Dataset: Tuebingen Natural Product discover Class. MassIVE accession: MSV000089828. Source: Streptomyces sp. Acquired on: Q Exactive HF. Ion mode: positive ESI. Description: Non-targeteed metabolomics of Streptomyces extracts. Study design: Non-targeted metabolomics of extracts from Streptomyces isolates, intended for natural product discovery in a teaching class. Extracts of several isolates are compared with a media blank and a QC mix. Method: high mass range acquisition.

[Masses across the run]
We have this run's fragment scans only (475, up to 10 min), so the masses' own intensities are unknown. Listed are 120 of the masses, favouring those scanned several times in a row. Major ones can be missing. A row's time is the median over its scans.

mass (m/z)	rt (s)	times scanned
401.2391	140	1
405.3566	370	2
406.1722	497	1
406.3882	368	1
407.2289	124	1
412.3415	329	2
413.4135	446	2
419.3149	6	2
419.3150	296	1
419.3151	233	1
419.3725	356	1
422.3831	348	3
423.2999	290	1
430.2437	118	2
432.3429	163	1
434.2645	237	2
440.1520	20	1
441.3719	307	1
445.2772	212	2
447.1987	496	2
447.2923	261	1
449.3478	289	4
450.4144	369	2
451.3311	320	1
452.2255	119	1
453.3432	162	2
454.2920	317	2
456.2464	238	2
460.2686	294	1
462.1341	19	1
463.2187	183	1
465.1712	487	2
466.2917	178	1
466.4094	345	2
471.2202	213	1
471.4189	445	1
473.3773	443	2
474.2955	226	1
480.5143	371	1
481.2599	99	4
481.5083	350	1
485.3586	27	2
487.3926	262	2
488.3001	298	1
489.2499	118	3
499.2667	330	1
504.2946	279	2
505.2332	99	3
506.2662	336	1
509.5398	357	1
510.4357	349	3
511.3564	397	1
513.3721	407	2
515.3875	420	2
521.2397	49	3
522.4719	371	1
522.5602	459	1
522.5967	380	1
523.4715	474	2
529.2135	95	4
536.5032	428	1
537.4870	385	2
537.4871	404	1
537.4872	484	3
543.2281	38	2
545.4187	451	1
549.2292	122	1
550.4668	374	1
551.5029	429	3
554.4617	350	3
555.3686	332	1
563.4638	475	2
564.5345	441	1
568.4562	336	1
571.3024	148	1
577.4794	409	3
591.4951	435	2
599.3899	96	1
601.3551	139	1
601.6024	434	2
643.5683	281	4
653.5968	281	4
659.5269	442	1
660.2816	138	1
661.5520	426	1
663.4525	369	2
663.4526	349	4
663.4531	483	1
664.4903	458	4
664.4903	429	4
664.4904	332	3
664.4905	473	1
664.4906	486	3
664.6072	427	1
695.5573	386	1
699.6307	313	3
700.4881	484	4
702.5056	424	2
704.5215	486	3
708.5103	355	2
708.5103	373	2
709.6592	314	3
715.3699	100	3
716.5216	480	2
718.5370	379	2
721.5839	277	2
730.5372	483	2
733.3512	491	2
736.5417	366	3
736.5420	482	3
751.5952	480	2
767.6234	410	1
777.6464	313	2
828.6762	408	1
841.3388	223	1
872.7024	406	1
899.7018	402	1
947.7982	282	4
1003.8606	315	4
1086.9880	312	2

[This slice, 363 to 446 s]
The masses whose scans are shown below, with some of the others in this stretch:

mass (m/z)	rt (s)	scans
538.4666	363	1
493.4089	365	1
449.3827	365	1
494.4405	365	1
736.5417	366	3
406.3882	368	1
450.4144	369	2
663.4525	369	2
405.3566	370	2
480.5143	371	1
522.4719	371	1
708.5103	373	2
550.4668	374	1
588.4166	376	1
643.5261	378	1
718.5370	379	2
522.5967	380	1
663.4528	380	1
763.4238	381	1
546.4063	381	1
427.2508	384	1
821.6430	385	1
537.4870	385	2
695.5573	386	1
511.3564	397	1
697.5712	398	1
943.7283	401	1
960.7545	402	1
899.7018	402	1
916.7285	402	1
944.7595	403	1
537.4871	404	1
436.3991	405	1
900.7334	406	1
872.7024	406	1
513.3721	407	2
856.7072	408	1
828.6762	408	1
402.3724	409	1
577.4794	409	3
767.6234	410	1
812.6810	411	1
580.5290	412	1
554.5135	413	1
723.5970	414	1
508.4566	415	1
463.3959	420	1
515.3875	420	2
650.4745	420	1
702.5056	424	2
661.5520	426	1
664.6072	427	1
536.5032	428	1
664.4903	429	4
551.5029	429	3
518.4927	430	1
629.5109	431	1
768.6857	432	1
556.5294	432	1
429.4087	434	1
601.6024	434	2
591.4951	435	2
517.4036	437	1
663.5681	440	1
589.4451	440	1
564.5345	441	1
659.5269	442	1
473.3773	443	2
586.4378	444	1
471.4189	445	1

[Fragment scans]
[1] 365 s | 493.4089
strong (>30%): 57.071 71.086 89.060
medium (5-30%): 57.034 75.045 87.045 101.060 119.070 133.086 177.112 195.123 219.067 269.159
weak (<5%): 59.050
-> The ion is C27H57O7+. Class: Glycerolipids.
Peak formulas, by exact mass:
- 57.034 C3H5O+
- 57.071 C4H9+
- 59.050 C3H7O+
- 71.086 C5H11+
- 75.045 C3H7O2+
- 87.045 C4H7O2+
- 101.060 C5H9O2+
- 119.070 C5H11O3+
- 195.123 C8H19O5+

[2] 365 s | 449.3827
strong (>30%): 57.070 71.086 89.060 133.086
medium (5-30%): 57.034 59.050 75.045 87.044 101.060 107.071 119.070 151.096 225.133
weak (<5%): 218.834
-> Likely formula C25H52O6 ([M+H]+, ion C25H53O6+).
Peak formulas, by exact mass:
- 57.034 C3H5O+
- 57.070 C4H9+
- 59.050 C3H7O+
- 71.086 C5H11+
- 75.045 C3H7O2+
- 87.044 C4H7O2+
- 101.060 C5H9O2+
- 107.071 C4H11O3+
- 119.070 C5H11O3+
- 151.096 C6H15O4+
- 225.133 C9H21O6+

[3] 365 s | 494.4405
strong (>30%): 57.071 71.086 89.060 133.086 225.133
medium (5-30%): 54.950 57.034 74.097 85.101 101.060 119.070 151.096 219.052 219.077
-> Ion formula probably C27H60NO6+.
Peak formulas, by exact mass:
- 57.034 C3H5O+
- 57.071 C4H9+
- 71.086 C5H11+
- 85.101 C6H13+
- 101.060 C5H9O2+
- 119.070 C5H11O3+
- 151.096 C6H15O4+
- 225.133 C9H21O6+

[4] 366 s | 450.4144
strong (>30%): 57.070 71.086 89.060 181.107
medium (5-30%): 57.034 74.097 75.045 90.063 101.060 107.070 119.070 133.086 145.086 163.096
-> Ion formula probably C25H56NO5+.
Peak formulas, by exact mass:
- 57.034 C3H5O+
- 57.070 C4H9+
- 71.086 C5H11+
- 75.045 C3H7O2+
- 101.060 C5H9O2+
- 107.070 C4H11O3+
- 119.070 C5H11O3+
- 145.086 C7H13O3+
- 163.096 C7H15O4+
- 181.107 C7H17O5+

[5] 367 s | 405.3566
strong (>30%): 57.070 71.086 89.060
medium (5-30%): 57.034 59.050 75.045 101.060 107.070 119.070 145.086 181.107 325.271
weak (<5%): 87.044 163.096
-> Likely formula C23H48O5 ([M+H]+, ion C23H49O5+). Class: Glycerolipids.
Peak formulas, by exact mass:
- 57.034 C3H5O+
- 57.070 C4H9+
- 59.050 C3H7O+
- 71.086 C5H11+
- 75.045 C3H7O2+
- 87.044 C4H7O2+
- 101.060 C5H9O2+
- 107.070 C4H11O3+
- 119.070 C5H11O3+
- 145.086 C7H13O3+
- 163.096 C7H15O4+
- 181.107 C7H17O5+

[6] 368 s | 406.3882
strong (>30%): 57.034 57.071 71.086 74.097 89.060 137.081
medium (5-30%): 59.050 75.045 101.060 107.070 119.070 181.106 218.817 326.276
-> Ion formula probably C23H52NO4+.
Peak formulas, by exact mass:
- 57.034 C3H5O+
- 57.071 C4H9+
- 59.050 C3H7O+
- 71.086 C5H11+
- 75.045 C3H7O2+
- 101.060 C5H9O2+
- 107.070 C4H11O3+
- 119.070 C5H11O3+
- 137.081 C5H13O4+

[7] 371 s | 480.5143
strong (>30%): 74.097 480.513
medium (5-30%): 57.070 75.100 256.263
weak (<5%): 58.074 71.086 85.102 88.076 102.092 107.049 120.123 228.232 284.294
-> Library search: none. No formula scored well. Small ions: 102.092 C5H12NO+, 88.076 C4H10NO+, 74.097 C4H12N+, 71.086 C5H11+.

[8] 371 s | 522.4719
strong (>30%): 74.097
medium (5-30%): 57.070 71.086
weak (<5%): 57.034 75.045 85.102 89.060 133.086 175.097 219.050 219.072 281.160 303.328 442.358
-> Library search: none. No formula scored well. Small ions: 74.097 C4H12N+, 71.086 C5H11+.

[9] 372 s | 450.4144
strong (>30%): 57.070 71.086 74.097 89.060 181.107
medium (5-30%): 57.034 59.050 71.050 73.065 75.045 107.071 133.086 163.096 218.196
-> Ion formula probably C25H56NO5+.
Peak formulas, by exact mass:
- 57.034 C3H5O+
- 57.070 C4H9+
- 59.050 C3H7O+
- 71.050 C4H7O+
- 71.086 C5H11+
- 73.065 C4H9O+
- 75.045 C3H7O2+
- 107.071 C4H11O3+
- 163.096 C7H15O4+
- 181.107 C7H17O5+

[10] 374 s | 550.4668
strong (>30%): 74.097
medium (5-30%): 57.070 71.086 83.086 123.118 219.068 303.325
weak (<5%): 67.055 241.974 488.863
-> Ion formula probably C30H64NO7+. This scan alone may not settle the call.
Peak formulas, by exact mass:
- 57.070 C4H9+
- 67.055 C5H7+
- 71.086 C5H11+
- 83.086 C6H11+
- 123.118 C9H15+

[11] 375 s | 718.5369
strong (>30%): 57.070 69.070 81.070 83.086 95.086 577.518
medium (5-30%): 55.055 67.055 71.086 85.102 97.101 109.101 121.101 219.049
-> PE 34:1, C39H76NO8P, [M+H]+; phosphatidylethanolamine by its class-specific fragments. Only the total of carbons and double bonds is known.
Peak formulas, by exact mass:
- 55.055 C4H7+
- 57.070 C4H9+
- 67.055 C5H7+
- 69.070 C5H9+
- 71.086 C5H11+
- 81.070 C6H9+
- 83.086 C6H11+
- 85.102 C6H13+
- 95.086 C7H11+
- 97.101 C7H13+
- 109.101 C8H13+
- 121.101 C9H13+

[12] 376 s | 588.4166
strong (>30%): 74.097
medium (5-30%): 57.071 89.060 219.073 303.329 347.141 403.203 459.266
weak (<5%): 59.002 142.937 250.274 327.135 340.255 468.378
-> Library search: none. No formula scored well. Small ions: 89.060 C4H9O2+, 74.097 C4H12N+.

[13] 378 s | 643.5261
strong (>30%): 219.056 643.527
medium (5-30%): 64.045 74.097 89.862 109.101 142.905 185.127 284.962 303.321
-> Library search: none. No formula scored well. Small ions: 109.101 C8H13+, 74.097 C4H12N+.

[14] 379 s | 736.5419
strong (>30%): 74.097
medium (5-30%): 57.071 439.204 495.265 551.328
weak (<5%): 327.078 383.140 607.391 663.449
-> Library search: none. Candidate ion formulas, none certain: C46H75NO4P+ 0.17. Small ions: 74.097 C4H12N+.

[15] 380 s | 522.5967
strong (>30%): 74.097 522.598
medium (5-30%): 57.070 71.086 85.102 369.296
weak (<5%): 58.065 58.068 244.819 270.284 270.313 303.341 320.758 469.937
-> The ion is C36H76N+. Class: Organonitrogen compounds.
Peak formulas, by exact mass:
- 57.070 C4H9+
- 58.065 C3H8N+
- 71.086 C5H11+
- 74.097 C4H12N+
- 85.102 C6H13+
- 522.598 C36H76N+ precursor

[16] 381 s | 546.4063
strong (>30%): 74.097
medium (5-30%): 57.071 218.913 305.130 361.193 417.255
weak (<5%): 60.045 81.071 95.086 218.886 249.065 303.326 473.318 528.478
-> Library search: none. Candidate ion formulas, none certain: C33H57NO3P+ 0.17. Small ions: 74.097 C4H12N+.

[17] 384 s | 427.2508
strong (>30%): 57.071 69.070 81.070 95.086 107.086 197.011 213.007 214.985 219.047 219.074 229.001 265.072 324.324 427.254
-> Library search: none. No formula scored well. Small ions: 107.086 C8H11+, 95.086 C7H11+, 81.070 C6H9+, 69.070 C5H9+.

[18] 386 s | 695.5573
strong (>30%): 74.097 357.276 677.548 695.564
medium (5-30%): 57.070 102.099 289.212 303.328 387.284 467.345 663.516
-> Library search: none. Candidate ion formulas, none certain: C40H75N2O7+ 0.79. Top candidate: [M+H]+ of C40H74N2O7. Under C40H75N2O7+: assigned product ions: 677.548 C40H73N2O6+, 357.276 C19H37N2O4+, 289.212 C14H29N2O4+, 74.097 C4H12N+, 57.070 C4H9+. Neutral losses: H2O to 677.548.

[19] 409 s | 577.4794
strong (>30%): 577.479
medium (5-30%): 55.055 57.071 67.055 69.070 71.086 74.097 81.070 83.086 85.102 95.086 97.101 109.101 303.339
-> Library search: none. No formula scored well. Small ions: 109.101 C8H13+, 97.101 C7H13+, 95.086 C7H11+, 85.102 C6H13+, 83.086 C6H11+, 81.070 C6H9+, 74.097 C4H12N+, 71.086 C5H11+, 69.070 C5H9+, 67.055 C5H7+, 55.055 C4H7+.

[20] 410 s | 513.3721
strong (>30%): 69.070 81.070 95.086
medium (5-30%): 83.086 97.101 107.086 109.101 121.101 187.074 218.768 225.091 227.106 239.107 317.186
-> Likely formula C36H48O2 ([M+H]+, ion C36H49O2+). Class: Prenol lipids.
Candidates for C36H48O2 [M+H]+, with the chance of each:
- CC(C)=CCCC(C)=CCCC(C)=CCCC(C)=CCCC(C)=CCC1=C(C)C(=O)c2ccccc2C1=O, p=0.43
- none of these, p=0.57
Peak formulas, by exact mass:
- 69.070 C5H9+
- 81.070 C6H9+
- 83.086 C6H11+
- 95.086 C7H11+
- 97.101 C7H13+
- 107.086 C8H11+
- 109.101 C8H13+
- 121.101 C9H13+
- 225.091 C15H13O2+
- 227.106 C15H15O2+
- 239.107 C16H15O2+

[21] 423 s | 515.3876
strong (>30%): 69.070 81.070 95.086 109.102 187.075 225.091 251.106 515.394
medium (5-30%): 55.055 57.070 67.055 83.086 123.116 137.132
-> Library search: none. Candidate ion formulas, none certain: C28H55N2O4S+ 0.46. Small ions: 109.102 C8H13+, 95.086 C7H11+, 83.086 C6H11+, 81.070 C6H9+, 69.070 C5H9+, 67.055 C5H7+, 55.055 C4H7+.

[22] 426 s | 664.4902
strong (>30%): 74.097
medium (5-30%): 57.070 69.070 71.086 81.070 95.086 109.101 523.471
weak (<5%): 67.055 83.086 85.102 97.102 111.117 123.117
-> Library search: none. Candidate ion formulas, none certain: C35H71NO8P+ 0.80. Top candidate: [M+H]+ of C35H70NO8P. Under C35H71NO8P+: fragments: 523.471 C33H63O4+, 109.101 C8H13+, 97.102 C7H13+, 95.086 C7H11+, 85.102 C6H13+, 83.086 C6H11+, 81.070 C6H9+, 74.097 C4H12N+, 71.086 C5H11+, 69.070 C5H9+, 57.070 C4H9+. Neutral losses: C2H8NO4P to 523.471.

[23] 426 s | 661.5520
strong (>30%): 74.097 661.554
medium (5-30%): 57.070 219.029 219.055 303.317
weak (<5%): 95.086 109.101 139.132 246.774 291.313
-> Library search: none. Candidate ion formulas, none certain: C40H73N2O5+ 0.11. Small ions: 74.097 C4H12N+.

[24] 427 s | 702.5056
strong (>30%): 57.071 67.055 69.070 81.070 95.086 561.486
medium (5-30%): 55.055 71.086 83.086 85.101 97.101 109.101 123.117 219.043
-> [M+H]+ of PE 33:2, C38H72NO8P (rule-based lipid annotation).
Peak formulas, by exact mass:
- 55.055 C4H7+
- 57.071 C4H9+
- 67.055 C5H7+
- 69.070 C5H9+
- 71.086 C5H11+
- 81.070 C6H9+
- 83.086 C6H11+
- 85.101 C6H13+
- 95.086 C7H11+
- 97.101 C7H13+
- 109.101 C8H13+
- 123.117 C9H15+

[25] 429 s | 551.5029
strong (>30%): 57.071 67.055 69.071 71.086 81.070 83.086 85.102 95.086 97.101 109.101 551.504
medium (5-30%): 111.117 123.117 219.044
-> Ion formula probably C35H67O4+.
Peak formulas, by exact mass:
- 57.071 C4H9+
- 67.055 C5H7+
- 69.071 C5H9+
- 71.086 C5H11+
- 81.070 C6H9+
- 83.086 C6H11+
- 85.102 C6H13+
- 95.086 C7H11+
- 97.101 C7H13+
- 109.101 C8H13+
- 111.117 C8H15+
- 123.117 C9H15+
- 551.504 C35H67O4+ precursor

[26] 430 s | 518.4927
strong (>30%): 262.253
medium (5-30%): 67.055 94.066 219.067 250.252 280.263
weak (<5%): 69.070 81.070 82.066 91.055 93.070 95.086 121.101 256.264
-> A weak lead: Cer 34:2;O2, C34H65NO3, [M+H-H2O]+.
Peak formulas, by exact mass:
- 67.055 C5H7+
- 69.070 C5H9+
- 81.070 C6H9+
- 93.070 C7H9+
- 94.066 C6H8N+
- 262.253 C18H32N+
- 280.263 C18H34NO+

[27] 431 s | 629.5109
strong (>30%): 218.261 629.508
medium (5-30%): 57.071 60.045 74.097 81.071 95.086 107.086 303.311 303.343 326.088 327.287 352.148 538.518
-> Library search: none. No formula scored well. Small ions: 107.086 C8H11+, 95.086 C7H11+, 74.097 C4H12N+.

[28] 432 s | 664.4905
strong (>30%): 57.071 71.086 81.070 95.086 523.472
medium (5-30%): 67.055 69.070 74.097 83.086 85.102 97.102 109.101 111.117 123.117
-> Lipid: PE 30:0 (C35H70NO8P, [M+H]+).
Peak formulas, by exact mass:
- 57.071 C4H9+
- 67.055 C5H7+
- 69.070 C5H9+
- 71.086 C5H11+
- 74.097 C4H12N+
- 81.070 C6H9+
- 83.086 C6H11+
- 85.102 C6H13+
- 95.086 C7H11+
- 97.102 C7H13+
- 109.101 C8H13+
- 111.117 C8H15+
- 123.117 C9H15+
- 523.472 C33H63O4+

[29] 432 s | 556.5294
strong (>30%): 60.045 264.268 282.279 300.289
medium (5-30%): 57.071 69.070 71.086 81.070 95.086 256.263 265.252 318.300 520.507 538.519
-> Probably Cer 34:0;O3, C34H69NO4, as [M+H]+.
Peak formulas, by exact mass:
- 57.071 C4H9+
- 60.045 C2H6NO+
- 69.070 C5H9+
- 71.086 C5H11+
- 81.070 C6H9+
- 95.086 C7H11+
- 256.263 C16H34NO+
- 264.268 C18H34N+
- 282.279 C18H36NO+
- 300.289 C18H38NO2+
- 318.300 C18H40NO3+
- 538.519 C34H68NO3+ loss of H2O

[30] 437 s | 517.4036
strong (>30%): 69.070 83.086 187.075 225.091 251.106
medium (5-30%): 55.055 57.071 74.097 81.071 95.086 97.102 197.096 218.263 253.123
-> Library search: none. No formula scored well. Small ions: 97.102 C7H13+, 83.086 C6H11+.

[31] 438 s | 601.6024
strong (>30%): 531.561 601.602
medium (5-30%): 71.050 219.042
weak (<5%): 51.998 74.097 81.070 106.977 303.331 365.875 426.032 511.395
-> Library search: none. No formula scored well. Small ions: 81.070 C6H9+, 74.097 C4H12N+, 71.050 C4H7O+.

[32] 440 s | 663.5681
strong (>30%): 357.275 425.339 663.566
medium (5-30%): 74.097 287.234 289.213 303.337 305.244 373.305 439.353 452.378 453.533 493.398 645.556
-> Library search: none. Candidate ion formulas, none certain: C40H75N2O5+ 0.48. Small ions: 74.097 C4H12N+.

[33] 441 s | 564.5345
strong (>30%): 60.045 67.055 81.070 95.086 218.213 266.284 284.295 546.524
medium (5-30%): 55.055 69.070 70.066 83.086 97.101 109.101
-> A weak lead: Cer 36:2;O2, C36H69NO3, [M+H]+.
Peak formulas, by exact mass:
- 55.055 C4H7+
- 60.045 C2H6NO+
- 67.055 C5H7+
- 69.070 C5H9+
- 70.066 C4H8N+
- 81.070 C6H9+
- 83.086 C6H11+
- 95.086 C7H11+
- 97.101 C7H13+
- 109.101 C8H13+
- 266.284 C18H36N+
- 284.295 C18H38NO+
- 546.524 C36H68NO2+ loss of H2O

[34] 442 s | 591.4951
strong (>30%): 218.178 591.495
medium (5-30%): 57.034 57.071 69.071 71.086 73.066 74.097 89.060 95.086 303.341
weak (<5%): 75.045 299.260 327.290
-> The ion is C35H68NaO5+. Class: Glycerolipids. This scan alone may not settle the call.
Peak formulas, by exact mass:
- 57.034 C3H5O+
- 57.071 C4H9+
- 69.071 C5H9+
- 71.086 C5H11+
- 73.066 C4H9O+
- 75.045 C3H7O2+
- 95.086 C7H11+
- 327.290 C20H39O3+
- 591.495 C35H68NaO5+ precursor

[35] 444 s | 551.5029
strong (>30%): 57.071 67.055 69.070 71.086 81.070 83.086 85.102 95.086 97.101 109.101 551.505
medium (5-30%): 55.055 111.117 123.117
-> Ion formula probably C35H67O4+.
Peak formulas, by exact mass:
- 55.055 C4H7+
- 57.071 C4H9+
- 67.055 C5H7+
- 69.070 C5H9+
- 71.086 C5H11+
- 81.070 C6H9+
- 83.086 C6H11+
- 85.102 C6H13+
- 95.086 C7H11+
- 97.101 C7H13+
- 109.101 C8H13+
- 111.117 C8H15+
- 123.117 C9H15+
- 551.505 C35H67O4+ precursor

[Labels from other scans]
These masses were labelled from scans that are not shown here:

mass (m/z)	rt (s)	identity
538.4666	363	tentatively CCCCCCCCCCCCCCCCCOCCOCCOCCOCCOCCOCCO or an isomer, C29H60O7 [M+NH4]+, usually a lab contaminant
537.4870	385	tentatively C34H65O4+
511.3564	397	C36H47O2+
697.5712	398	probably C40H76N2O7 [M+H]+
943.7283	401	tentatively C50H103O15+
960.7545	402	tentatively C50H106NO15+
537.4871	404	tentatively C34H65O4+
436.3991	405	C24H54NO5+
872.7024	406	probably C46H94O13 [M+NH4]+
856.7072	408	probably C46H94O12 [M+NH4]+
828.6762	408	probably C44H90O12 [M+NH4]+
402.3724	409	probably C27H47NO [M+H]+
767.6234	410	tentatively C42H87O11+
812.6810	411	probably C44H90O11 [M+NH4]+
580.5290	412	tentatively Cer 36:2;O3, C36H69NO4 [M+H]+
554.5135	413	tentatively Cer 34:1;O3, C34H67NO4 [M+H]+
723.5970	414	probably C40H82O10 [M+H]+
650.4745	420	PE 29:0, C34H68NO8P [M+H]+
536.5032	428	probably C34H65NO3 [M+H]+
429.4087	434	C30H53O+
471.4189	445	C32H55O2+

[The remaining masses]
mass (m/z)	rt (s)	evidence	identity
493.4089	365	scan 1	C27H57O7+
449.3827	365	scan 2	probably C25H52O6 [M+H]+
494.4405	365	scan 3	tentatively C27H60NO6+, in a PEG-type series, so probably a contaminant
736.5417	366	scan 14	not assigned
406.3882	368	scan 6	tentatively C23H52NO4+, in a PEG-type series, so probably a contaminant
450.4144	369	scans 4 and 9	tentatively C25H56NO5+, in a PEG-type series, so probably a contaminant
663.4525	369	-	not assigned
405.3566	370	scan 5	probably C23H48O5 [M+H]+
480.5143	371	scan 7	not assigned
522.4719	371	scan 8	not assigned
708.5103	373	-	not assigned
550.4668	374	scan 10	tentatively C30H64NO7+
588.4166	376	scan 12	not assigned
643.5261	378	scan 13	not assigned
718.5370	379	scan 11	PE 34:1, C39H76NO8P [M+H]+
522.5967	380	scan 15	C36H76N+
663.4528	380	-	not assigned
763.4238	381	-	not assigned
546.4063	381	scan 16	not assigned
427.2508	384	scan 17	not assigned
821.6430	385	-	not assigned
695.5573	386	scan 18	not assigned
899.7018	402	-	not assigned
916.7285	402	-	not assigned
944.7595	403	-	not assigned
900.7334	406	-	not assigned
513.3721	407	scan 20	probably C36H48O2 [M+H]+
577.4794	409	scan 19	not assigned
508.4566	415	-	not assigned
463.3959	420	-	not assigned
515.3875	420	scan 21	not assigned
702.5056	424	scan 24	PE 33:2, C38H72NO8P [M+H]+
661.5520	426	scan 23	not assigned
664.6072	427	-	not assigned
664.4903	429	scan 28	PE 30:0, C35H70NO8P [M+H]+
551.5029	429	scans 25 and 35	tentatively C35H67O4+
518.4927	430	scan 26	tentatively Cer 34:2;O2, C34H65NO3 [M+H-H2O]+
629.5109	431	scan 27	not assigned
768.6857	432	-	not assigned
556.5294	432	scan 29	likely Cer 34:0;O3, C34H69NO4 [M+H]+
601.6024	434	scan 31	not assigned
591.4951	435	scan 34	probably C35H68NaO5+
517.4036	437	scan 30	not assigned
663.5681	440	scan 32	not assigned
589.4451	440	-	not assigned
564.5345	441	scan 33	tentatively Cer 36:2;O2, C36H69NO3 [M+H]+
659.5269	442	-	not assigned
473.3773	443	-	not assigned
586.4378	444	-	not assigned